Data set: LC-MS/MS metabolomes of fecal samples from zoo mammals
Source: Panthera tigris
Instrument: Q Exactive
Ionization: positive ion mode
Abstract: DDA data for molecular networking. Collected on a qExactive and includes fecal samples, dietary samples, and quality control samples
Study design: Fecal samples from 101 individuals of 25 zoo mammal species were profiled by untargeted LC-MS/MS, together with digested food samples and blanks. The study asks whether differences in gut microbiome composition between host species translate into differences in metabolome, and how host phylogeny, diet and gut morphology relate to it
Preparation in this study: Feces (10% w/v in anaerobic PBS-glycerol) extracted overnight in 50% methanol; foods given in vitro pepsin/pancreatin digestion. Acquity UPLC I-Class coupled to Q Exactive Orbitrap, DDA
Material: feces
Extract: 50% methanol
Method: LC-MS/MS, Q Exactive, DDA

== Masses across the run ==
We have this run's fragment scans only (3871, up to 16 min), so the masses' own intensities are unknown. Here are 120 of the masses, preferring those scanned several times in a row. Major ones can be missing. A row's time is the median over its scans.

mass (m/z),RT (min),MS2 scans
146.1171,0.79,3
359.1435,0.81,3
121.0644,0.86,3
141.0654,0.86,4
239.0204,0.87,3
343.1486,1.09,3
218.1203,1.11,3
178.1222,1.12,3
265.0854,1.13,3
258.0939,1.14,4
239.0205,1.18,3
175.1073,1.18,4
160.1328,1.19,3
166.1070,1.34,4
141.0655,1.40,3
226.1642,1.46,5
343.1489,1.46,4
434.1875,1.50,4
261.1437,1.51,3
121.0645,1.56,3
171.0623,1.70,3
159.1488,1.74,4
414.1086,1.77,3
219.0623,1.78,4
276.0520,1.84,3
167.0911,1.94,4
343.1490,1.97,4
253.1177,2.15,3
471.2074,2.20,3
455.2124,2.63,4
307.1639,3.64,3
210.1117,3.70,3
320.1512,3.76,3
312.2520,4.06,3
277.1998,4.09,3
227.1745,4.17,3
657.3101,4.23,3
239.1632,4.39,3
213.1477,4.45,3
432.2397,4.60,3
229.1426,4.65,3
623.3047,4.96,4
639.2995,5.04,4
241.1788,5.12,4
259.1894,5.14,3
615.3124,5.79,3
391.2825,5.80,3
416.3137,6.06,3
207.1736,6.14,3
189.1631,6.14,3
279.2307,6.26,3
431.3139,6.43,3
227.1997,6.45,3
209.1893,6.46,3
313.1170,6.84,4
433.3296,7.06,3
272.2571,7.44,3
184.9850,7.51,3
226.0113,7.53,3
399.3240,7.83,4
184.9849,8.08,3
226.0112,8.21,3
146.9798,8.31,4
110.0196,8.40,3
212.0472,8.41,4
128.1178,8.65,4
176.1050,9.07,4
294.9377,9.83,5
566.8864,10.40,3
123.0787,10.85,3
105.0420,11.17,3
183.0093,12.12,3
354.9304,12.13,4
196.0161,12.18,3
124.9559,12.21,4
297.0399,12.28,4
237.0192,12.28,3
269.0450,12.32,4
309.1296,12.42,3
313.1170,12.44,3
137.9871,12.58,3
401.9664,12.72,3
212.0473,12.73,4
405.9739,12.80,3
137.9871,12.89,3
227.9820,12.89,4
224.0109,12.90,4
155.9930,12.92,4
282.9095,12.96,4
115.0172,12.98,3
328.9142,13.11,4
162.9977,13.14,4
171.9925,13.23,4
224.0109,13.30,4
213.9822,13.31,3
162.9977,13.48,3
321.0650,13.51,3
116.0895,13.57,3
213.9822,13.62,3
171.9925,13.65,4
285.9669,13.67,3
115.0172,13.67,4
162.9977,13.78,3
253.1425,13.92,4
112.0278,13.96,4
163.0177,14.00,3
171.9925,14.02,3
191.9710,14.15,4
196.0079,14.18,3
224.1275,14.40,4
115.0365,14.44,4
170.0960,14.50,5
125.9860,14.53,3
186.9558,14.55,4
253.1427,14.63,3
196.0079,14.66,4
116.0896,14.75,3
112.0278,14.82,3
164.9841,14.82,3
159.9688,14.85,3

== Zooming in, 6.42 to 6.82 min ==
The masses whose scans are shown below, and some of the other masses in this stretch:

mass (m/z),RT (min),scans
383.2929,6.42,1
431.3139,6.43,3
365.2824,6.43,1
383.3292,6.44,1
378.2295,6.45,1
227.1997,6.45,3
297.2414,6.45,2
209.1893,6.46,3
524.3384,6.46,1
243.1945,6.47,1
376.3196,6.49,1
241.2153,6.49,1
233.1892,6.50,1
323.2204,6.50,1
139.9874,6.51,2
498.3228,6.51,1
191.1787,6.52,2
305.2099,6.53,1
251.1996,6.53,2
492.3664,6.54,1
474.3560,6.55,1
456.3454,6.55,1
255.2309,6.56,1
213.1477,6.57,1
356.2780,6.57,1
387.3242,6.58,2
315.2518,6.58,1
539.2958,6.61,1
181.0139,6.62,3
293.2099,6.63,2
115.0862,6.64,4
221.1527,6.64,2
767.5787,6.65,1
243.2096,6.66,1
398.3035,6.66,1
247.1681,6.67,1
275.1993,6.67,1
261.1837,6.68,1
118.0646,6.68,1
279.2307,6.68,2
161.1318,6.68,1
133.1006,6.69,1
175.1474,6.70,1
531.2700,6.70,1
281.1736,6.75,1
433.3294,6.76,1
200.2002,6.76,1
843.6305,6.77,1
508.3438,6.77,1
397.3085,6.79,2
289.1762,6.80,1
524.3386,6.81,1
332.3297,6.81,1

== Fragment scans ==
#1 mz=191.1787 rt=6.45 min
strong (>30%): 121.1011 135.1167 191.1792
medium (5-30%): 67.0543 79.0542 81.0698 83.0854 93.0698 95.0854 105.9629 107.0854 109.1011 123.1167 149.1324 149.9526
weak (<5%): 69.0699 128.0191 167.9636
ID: The ion is C14H23+.
Assigned peaks:
  191.1792 C14H23+ (precursor)
  149.1324 C11H17+
  135.1167 C10H15+
  123.1167 C9H15+
  121.1011 C9H13+
  109.1011 C8H13+
  107.0854 C8H11+
  95.0854 C7H11+
  93.0698 C7H9+
  83.0854 C6H11+
  81.0698 C6H9+
  79.0542 C6H7+
  69.0699 C5H9+
  67.0543 C5H7+

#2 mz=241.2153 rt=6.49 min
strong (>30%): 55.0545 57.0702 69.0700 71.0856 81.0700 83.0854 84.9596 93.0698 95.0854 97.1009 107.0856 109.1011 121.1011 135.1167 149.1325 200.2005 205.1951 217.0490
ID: The ion is C15H29O2+.
Assigned peaks:
  205.1951 C15H25+
  121.1011 C9H13+
  109.1011 C8H13+
  107.0856 C8H11+
  97.1009 C7H13+
  95.0854 C7H11+
  93.0698 C7H9+
  83.0854 C6H11+
  81.0700 C6H9+
  71.0856 C5H11+
  69.0700 C5H9+
  57.0702 C4H9+
  55.0545 C4H7+

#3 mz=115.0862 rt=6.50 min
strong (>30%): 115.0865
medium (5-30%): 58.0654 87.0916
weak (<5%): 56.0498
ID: C5H11N2O+; most likely C5H10N2O as [M+H]+. No structure assigned.
Assigned peaks:
  115.0865 C5H11N2O+ (precursor)
  87.0916 C4H11N2+
  58.0654 C3H8N+
  56.0498 C3H6N+
Candidates for C5H10N2O [M+H]+, with the chance of each:
  1,3-Dimethyl-2-imidazolidinone, CN1CCN(C)C1=O 34%
  1-methylpiperazin-2-one, CN1CCNCC1=O 7%
  not listed 59%

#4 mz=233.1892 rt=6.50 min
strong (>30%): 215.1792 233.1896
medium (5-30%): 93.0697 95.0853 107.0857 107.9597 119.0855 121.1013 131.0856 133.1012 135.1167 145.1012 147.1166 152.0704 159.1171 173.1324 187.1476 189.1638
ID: The ion is C16H25O+.
Assigned peaks:
  233.1896 C16H25O+ (precursor)
  215.1792 C16H23+
  189.1638 C14H21+
  187.1476 C14H19+
  173.1324 C13H17+
  159.1171 C12H15+
  147.1166 C11H15+
  145.1012 C11H13+
  135.1167 C10H15+
  133.1012 C10H13+
  131.0856 C10H11+
  121.1013 C9H13+
  119.0855 C9H11+
  107.0857 C8H11+
  95.0853 C7H11+
  93.0697 C7H9+

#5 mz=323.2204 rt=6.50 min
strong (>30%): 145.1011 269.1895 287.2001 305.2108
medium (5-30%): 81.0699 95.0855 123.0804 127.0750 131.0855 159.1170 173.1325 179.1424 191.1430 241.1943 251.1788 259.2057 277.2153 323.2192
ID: The ion is C19H31O4+.
Assigned peaks:
  323.2192 C19H31O4+ (precursor)
  305.2108 C19H29O3+
  287.2001 C19H27O2+
  277.2153 C18H29O2+
  269.1895 C19H25O+
  259.2057 C18H27O+
  251.1788 C19H23+
  241.1943 C18H25+
  191.1430 C13H19O+
  179.1424 C12H19O+
  173.1325 C13H17+
  159.1170 C12H15+
  145.1011 C11H13+
  131.0855 C10H11+
  127.0750 C7H11O2+
  123.0804 C8H11O+
  95.0855 C7H11+
  81.0699 C6H9+

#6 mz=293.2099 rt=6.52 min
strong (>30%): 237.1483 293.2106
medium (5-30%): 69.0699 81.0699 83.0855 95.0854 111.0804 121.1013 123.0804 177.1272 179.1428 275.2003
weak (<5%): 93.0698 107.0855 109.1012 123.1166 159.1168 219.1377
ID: The ion is C18H29O3+.
Assigned peaks:
  293.2106 C18H29O3+ (precursor)
  275.2003 C18H27O2+
  237.1483 C14H21O3+
  219.1377 C14H19O2+
  179.1428 C12H19O+
  177.1272 C12H17O+
  159.1168 C12H15+
  123.1166 C9H15+
  123.0804 C8H11O+
  121.1013 C9H13+
  111.0804 C7H11O+
  109.1012 C8H13+
  107.0855 C8H11+
  95.0854 C7H11+
  93.0698 C7H9+
  83.0855 C6H11+
  81.0699 C6H9+
  69.0699 C5H9+

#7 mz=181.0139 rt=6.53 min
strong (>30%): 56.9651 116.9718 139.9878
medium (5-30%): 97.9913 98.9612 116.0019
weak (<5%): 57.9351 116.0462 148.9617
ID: Likely inorganic or metal-containing ion.

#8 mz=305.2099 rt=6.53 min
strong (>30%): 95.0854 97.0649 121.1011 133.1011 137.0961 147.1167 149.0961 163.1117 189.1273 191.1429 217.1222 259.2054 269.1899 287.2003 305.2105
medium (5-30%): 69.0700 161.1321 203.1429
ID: The ion is C19H29O3+.
Assigned peaks:
  305.2105 C19H29O3+ (precursor)
  287.2003 C19H27O2+
  269.1899 C19H25O+
  259.2054 C18H27O+
  217.1222 C14H17O2+
  203.1429 C14H19O+
  191.1429 C13H19O+
  189.1273 C13H17O+
  163.1117 C11H15O+
  161.1321 C12H17+
  149.0961 C10H13O+
  147.1167 C11H15+
  137.0961 C9H13O+
  133.1011 C10H13+
  121.1011 C9H13+
  97.0649 C6H9O+
  95.0854 C7H11+
  69.0700 C5H9+

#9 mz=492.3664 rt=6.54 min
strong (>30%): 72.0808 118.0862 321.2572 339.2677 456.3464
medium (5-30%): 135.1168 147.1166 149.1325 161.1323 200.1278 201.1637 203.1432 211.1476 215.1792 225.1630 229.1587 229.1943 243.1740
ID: C29H50NO5+; most likely C29H49NO5 as [M+H]+. No structure assigned.
Assigned peaks:
  456.3464 C29H46NO3+
  243.1740 C17H23O+
  229.1943 C17H25+
  229.1587 C16H21O+
  225.1630 C17H21+
  215.1792 C16H23+
  211.1476 C16H19+
  203.1432 C14H19O+
  201.1637 C15H21+
  200.1278 C10H18NO3+
  161.1323 C12H17+
  149.1325 C11H17+
  147.1166 C11H15+
  135.1168 C10H15+
  118.0862 C5H12NO2+
  72.0808 C4H10N+

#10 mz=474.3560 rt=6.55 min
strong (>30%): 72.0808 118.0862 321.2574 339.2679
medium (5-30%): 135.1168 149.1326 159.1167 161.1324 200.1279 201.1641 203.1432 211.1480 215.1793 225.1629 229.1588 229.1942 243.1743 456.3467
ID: Appears at about the same time as scan 9, and together they fit one molecule, C29H49NO5, as [M+H]+ there and [M+H-H2O]+ here. [M+H-H2O]+ of C29H49NO5; probably Val-UDCA, CC(C)C(NC(=O)CCC(C)C1CCC2C3C(O)CC4CC(O)CCC4(C)C3CCC12C)C(=O)O or a near isomer.
Assigned peaks:
  456.3467 C29H46NO3+
  339.2679 C24H35O+
  243.1743 C17H23O+
  229.1942 C17H25+
  229.1588 C16H21O+
  225.1629 C17H21+
  215.1793 C16H23+
  211.1480 C16H19+
  203.1432 C14H19O+
  201.1641 C15H21+
  200.1279 C10H18NO3+
  161.1324 C12H17+
  159.1167 C12H15+
  149.1326 C11H17+
  135.1168 C10H15+
  118.0862 C5H12NO2+
  72.0808 C4H10N+

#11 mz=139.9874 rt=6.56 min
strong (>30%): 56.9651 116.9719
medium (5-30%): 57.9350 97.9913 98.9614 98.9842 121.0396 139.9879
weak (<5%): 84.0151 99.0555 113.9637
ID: Likely inorganic or metal-containing ion.

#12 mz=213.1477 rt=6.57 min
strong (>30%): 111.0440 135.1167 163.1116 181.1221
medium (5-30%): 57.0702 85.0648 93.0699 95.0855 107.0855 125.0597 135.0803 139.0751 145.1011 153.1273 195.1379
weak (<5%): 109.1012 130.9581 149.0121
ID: The ion is C12H21O3+.
Assigned peaks:
  195.1379 C12H19O2+
  181.1221 C11H17O2+
  163.1116 C11H15O+
  153.1273 C10H17O+
  145.1011 C11H13+
  139.0751 C8H11O2+
  135.1167 C10H15+
  135.0803 C9H11O+
  125.0597 C7H9O2+
  111.0440 C6H7O2+
  109.1012 C8H13+
  107.0855 C8H11+
  95.0855 C7H11+
  93.0699 C7H9+
  85.0648 C5H9O+
  57.0702 C4H9+

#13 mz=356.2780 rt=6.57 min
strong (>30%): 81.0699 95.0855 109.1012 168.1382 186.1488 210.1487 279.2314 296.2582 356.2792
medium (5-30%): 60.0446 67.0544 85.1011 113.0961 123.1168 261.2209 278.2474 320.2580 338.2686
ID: The ion is C20H38NO4+.
Assigned peaks:
  356.2792 C20H38NO4+ (precursor)
  338.2686 C20H36NO3+
  320.2580 C20H34NO2+
  296.2582 C18H34NO2+
  279.2314 C18H31O2+
  278.2474 C18H32NO+
  261.2209 C18H29O+
  210.1487 C12H20NO2+
  186.1488 C10H20NO2+
  168.1382 C10H18NO+
  123.1168 C9H15+
  113.0961 C7H13O+
  109.1012 C8H13+
  95.0855 C7H11+
  85.1011 C6H13+
  81.0699 C6H9+
  67.0544 C5H7+
  60.0446 C2H6NO+

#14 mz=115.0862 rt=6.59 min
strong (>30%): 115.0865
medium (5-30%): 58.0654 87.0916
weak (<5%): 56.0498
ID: Tentatively 1,3-Dimethyl-2-imidazolidinone, CN1CCN(C)C1=O (C5H10N2O, [M+H]+).
Assigned peaks:
  115.0865 C5H11N2O+ (precursor)
  87.0916 C4H11N2+
  58.0654 C3H8N+
  56.0498 C3H6N+
Candidates for C5H10N2O [M+H]+, with the chance of each:
  1,3-Dimethyl-2-imidazolidinone, CN1CCN(C)C1=O 68%
  1-methylpiperazin-2-one, CN1CCNCC1=O 7%
  not listed 25%

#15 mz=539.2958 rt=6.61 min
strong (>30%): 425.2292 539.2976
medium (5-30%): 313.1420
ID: C30H44NaO7+; most likely C30H44O7 as [M+Na]+. No structure assigned.
Assigned peaks:
  539.2976 C30H44NaO7+ (precursor)
  425.2292 C24H34NaO5+

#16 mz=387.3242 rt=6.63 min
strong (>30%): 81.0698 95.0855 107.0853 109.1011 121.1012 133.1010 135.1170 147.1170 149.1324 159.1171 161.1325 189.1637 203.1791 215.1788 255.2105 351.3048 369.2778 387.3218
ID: The ion is C26H43O2+.
Assigned peaks:
  387.3218 C26H43O2+ (precursor)
  351.3048 C26H39+
  255.2105 C19H27+
  215.1788 C16H23+
  203.1791 C15H23+
  189.1637 C14H21+
  161.1325 C12H17+
  159.1171 C12H15+
  149.1324 C11H17+
  147.1170 C11H15+
  135.1170 C10H15+
  133.1010 C10H13+
  121.1012 C9H13+
  109.1011 C8H13+
  107.0853 C8H11+
  95.0855 C7H11+
  81.0698 C6H9+
Candidates for C26H42O2 [M+H]+, with the chance of each:
  CC(=O)CCCC(C)C1CCC2C3CC=C4CC(O)CCC4(C)C3CCC12C 8%
  CCC(=O)CCC(C)C1CCC2C3CC=C4CC(O)CCC4(C)C3CCC12C 6%
  not listed 86%

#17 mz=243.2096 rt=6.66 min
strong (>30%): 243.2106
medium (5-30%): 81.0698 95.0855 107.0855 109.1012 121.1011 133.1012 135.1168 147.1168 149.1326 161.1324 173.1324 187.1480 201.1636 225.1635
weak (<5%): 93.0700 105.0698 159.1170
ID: The ion is C18H27+.
Assigned peaks:
  243.2106 C18H27+ (precursor)
  201.1636 C15H21+
  187.1480 C14H19+
  173.1324 C13H17+
  161.1324 C12H17+
  159.1170 C12H15+
  149.1326 C11H17+
  147.1168 C11H15+
  135.1168 C10H15+
  133.1012 C10H13+
  121.1011 C9H13+
  109.1012 C8H13+
  107.0855 C8H11+
  105.0698 C8H9+
  95.0855 C7H11+
  93.0700 C7H9+
  81.0698 C6H9+

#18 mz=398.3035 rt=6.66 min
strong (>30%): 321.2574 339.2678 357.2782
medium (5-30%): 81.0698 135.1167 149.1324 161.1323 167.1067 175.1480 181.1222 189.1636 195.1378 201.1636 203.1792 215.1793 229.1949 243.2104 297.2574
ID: Ion formula probably C26H40NO2+.
Assigned peaks:
  357.2782 C24H37O2+
  339.2678 C24H35O+
  321.2574 C24H33+
  297.2574 C22H33+
  243.2104 C18H27+
  229.1949 C17H25+
  215.1793 C16H23+
  203.1792 C15H23+
  201.1636 C15H21+
  195.1378 C12H19O2+
  189.1636 C14H21+
  181.1222 C11H17O2+
  175.1480 C13H19+
  167.1067 C10H15O2+
  161.1323 C12H17+
  149.1324 C11H17+
  135.1167 C10H15+
  81.0698 C6H9+

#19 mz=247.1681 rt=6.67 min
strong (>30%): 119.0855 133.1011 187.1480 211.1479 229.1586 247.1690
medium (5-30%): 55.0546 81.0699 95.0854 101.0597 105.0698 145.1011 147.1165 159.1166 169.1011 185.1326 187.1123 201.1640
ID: The ion is C16H23O2+.
Assigned peaks:
  247.1690 C16H23O2+ (precursor)
  229.1586 C16H21O+
  211.1479 C16H19+
  201.1640 C15H21+
  187.1480 C14H19+
  187.1123 C13H15O+
  185.1326 C14H17+
  169.1011 C13H13+
  159.1166 C12H15+
  147.1165 C11H15+
  145.1011 C11H13+
  133.1011 C10H13+
  119.0855 C9H11+
  105.0698 C8H9+
  101.0597 C5H9O2+
  95.0854 C7H11+
  81.0699 C6H9+
  55.0546 C4H7+

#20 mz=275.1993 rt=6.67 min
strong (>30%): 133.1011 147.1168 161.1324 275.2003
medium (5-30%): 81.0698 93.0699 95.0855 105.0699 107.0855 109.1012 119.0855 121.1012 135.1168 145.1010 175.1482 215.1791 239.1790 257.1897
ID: The ion is C18H27O2+. Likely class: Fatty Acyls.
Assigned peaks:
  275.2003 C18H27O2+ (precursor)
  257.1897 C18H25O+
  239.1790 C18H23+
  215.1791 C16H23+
  175.1482 C13H19+
  161.1324 C12H17+
  147.1168 C11H15+
  145.1010 C11H13+
  135.1168 C10H15+
  133.1011 C10H13+
  121.1012 C9H13+
  119.0855 C9H11+
  109.1012 C8H13+
  107.0855 C8H11+
  105.0699 C8H9+
  95.0855 C7H11+
  93.0699 C7H9+
  81.0698 C6H9+

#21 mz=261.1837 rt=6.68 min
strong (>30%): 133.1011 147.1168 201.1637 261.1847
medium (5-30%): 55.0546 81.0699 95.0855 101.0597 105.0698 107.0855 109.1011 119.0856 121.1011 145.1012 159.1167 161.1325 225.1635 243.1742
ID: The ion is C17H25O2+.
Assigned peaks:
  261.1847 C17H25O2+ (precursor)
  243.1742 C17H23O+
  225.1635 C17H21+
  201.1637 C15H21+
  161.1325 C12H17+
  159.1167 C12H15+
  147.1168 C11H15+
  145.1012 C11H13+
  133.1011 C10H13+
  121.1011 C9H13+
  119.0856 C9H11+
  109.1011 C8H13+
  107.0855 C8H11+
  105.0698 C8H9+
  101.0597 C5H9O2+
  95.0855 C7H11+
  81.0699 C6H9+
  55.0546 C4H7+

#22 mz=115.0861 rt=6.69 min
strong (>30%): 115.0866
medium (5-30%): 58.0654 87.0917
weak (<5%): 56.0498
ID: Tentatively 1,3-Dimethyl-2-imidazolidinone, CN1CCN(C)C1=O (C5H10N2O, [M+H]+).
Assigned peaks:
  115.0866 C5H11N2O+ (precursor)
  87.0917 C4H11N2+
  58.0654 C3H8N+
  56.0498 C3H6N+
Candidates for C5H10N2O [M+H]+, with the chance of each:
  1,3-Dimethyl-2-imidazolidinone, CN1CCN(C)C1=O 68%
  1-methylpiperazin-2-one, CN1CCNCC1=O 7%
  not listed 25%

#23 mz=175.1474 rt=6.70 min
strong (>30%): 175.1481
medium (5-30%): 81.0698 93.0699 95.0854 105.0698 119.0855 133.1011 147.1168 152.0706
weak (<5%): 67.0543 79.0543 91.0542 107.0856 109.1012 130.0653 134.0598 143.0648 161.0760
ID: The ion is C13H19+.
Assigned peaks:
  175.1481 C13H19+ (precursor)
  147.1168 C11H15+
  133.1011 C10H13+
  119.0855 C9H11+
  109.1012 C8H13+
  107.0856 C8H11+
  105.0698 C8H9+
  95.0854 C7H11+
  93.0699 C7H9+
  91.0542 C7H7+
  81.0698 C6H9+
  79.0543 C6H7+
  67.0543 C5H7+
Candidates for C13H20O [M+H-H2O]+, with the chance of each:
  2,5,5-trimethyl-1,3,6,7-tetrahydronaphthalen-2-ol, CC1(O)CC=C2C(=CCCC2(C)C)C1 12%
  CC1=CC2=CC(O)CC(C)(C)C2CC1 (in silico) 3%
  not listed 85%

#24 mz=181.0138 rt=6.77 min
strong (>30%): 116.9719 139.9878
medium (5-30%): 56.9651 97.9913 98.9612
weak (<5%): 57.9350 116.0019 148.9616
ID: Likely inorganic or metal-containing ion.

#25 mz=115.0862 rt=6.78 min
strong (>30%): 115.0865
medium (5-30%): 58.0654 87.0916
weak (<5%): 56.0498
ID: C5H11N2O+; most likely C5H10N2O as [M+H]+. No structure assigned.
Assigned peaks:
  115.0865 C5H11N2O+ (precursor)
  87.0916 C4H11N2+
  58.0654 C3H8N+
  56.0498 C3H6N+
Candidates for C5H10N2O [M+H]+, with the chance of each:
  1,3-Dimethyl-2-imidazolidinone, CN1CCN(C)C1=O 34%
  1-methylpiperazin-2-one, CN1CCNCC1=O 7%
  not listed 59%

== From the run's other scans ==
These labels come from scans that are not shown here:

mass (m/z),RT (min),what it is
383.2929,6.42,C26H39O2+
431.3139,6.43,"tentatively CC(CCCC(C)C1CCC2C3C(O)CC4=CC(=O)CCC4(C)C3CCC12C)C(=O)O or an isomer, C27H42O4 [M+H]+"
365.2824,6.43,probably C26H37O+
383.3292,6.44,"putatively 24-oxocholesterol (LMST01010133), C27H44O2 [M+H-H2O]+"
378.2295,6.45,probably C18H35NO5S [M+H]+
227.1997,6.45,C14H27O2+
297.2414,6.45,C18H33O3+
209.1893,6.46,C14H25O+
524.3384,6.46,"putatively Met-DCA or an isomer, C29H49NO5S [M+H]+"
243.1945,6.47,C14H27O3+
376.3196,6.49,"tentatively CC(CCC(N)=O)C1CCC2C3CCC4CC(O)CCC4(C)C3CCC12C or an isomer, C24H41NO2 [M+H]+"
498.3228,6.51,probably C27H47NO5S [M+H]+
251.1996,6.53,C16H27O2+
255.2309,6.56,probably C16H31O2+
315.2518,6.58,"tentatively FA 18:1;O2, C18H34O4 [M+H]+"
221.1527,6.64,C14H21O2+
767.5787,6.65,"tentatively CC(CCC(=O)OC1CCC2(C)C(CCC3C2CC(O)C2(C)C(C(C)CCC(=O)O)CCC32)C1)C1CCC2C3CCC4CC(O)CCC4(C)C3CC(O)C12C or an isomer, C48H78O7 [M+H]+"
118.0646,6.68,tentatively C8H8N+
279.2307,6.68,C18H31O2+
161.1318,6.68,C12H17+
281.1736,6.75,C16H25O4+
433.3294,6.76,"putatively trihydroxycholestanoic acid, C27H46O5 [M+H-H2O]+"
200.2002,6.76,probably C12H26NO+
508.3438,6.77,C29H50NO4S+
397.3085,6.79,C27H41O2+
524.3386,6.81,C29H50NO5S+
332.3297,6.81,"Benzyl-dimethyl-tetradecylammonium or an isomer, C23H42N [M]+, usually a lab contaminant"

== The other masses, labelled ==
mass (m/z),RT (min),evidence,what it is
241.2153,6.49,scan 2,C15H29O2+
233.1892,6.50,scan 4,C16H25O+
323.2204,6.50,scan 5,C19H31O4+
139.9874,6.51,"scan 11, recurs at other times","probably an inorganic or metal-containing ion (perhaps background, or a peak's tail)"
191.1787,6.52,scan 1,C14H23+
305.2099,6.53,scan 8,C19H29O3+
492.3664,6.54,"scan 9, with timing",probably [M+H]+ of the molecule that gives 474.3560 (likely Val-UDCA or an isomer)
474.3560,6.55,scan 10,"likely Val-UDCA or an isomer, C29H49NO5 [M+H-H2O]+"
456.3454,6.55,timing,probably [M+H-2H2O]+ of the molecule that gives 474.3560 (likely Val-UDCA or an isomer)
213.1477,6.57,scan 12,C12H21O3+
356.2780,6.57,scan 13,C20H38NO4+
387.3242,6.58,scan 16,C26H43O2+
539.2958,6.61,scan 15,probably C30H44O7 [M+Na]+
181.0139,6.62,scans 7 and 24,probably an inorganic or metal-containing ion
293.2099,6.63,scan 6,C18H29O3+
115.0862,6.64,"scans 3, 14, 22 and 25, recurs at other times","tentatively 1,3-Dimethyl-2-imidazolidinone, C5H10N2O [M+H]+ (perhaps background, or a peak's tail)"
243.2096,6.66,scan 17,C18H27+
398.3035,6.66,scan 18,tentatively C26H40NO2+
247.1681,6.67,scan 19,C16H23O2+
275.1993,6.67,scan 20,C18H27O2+
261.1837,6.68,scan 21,C17H25O2+
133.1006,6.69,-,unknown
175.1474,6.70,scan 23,C13H19+
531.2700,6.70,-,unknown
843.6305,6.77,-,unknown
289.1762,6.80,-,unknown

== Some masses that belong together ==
- At 6.55 min, 3 masses probably come from one molecule, likely Val-UDCA or an isomer (C29H49NO5): 474.3560 [M+H-H2O]+, 492.3664 [M+H]+ and 456.3454 [M+H-2H2O]+.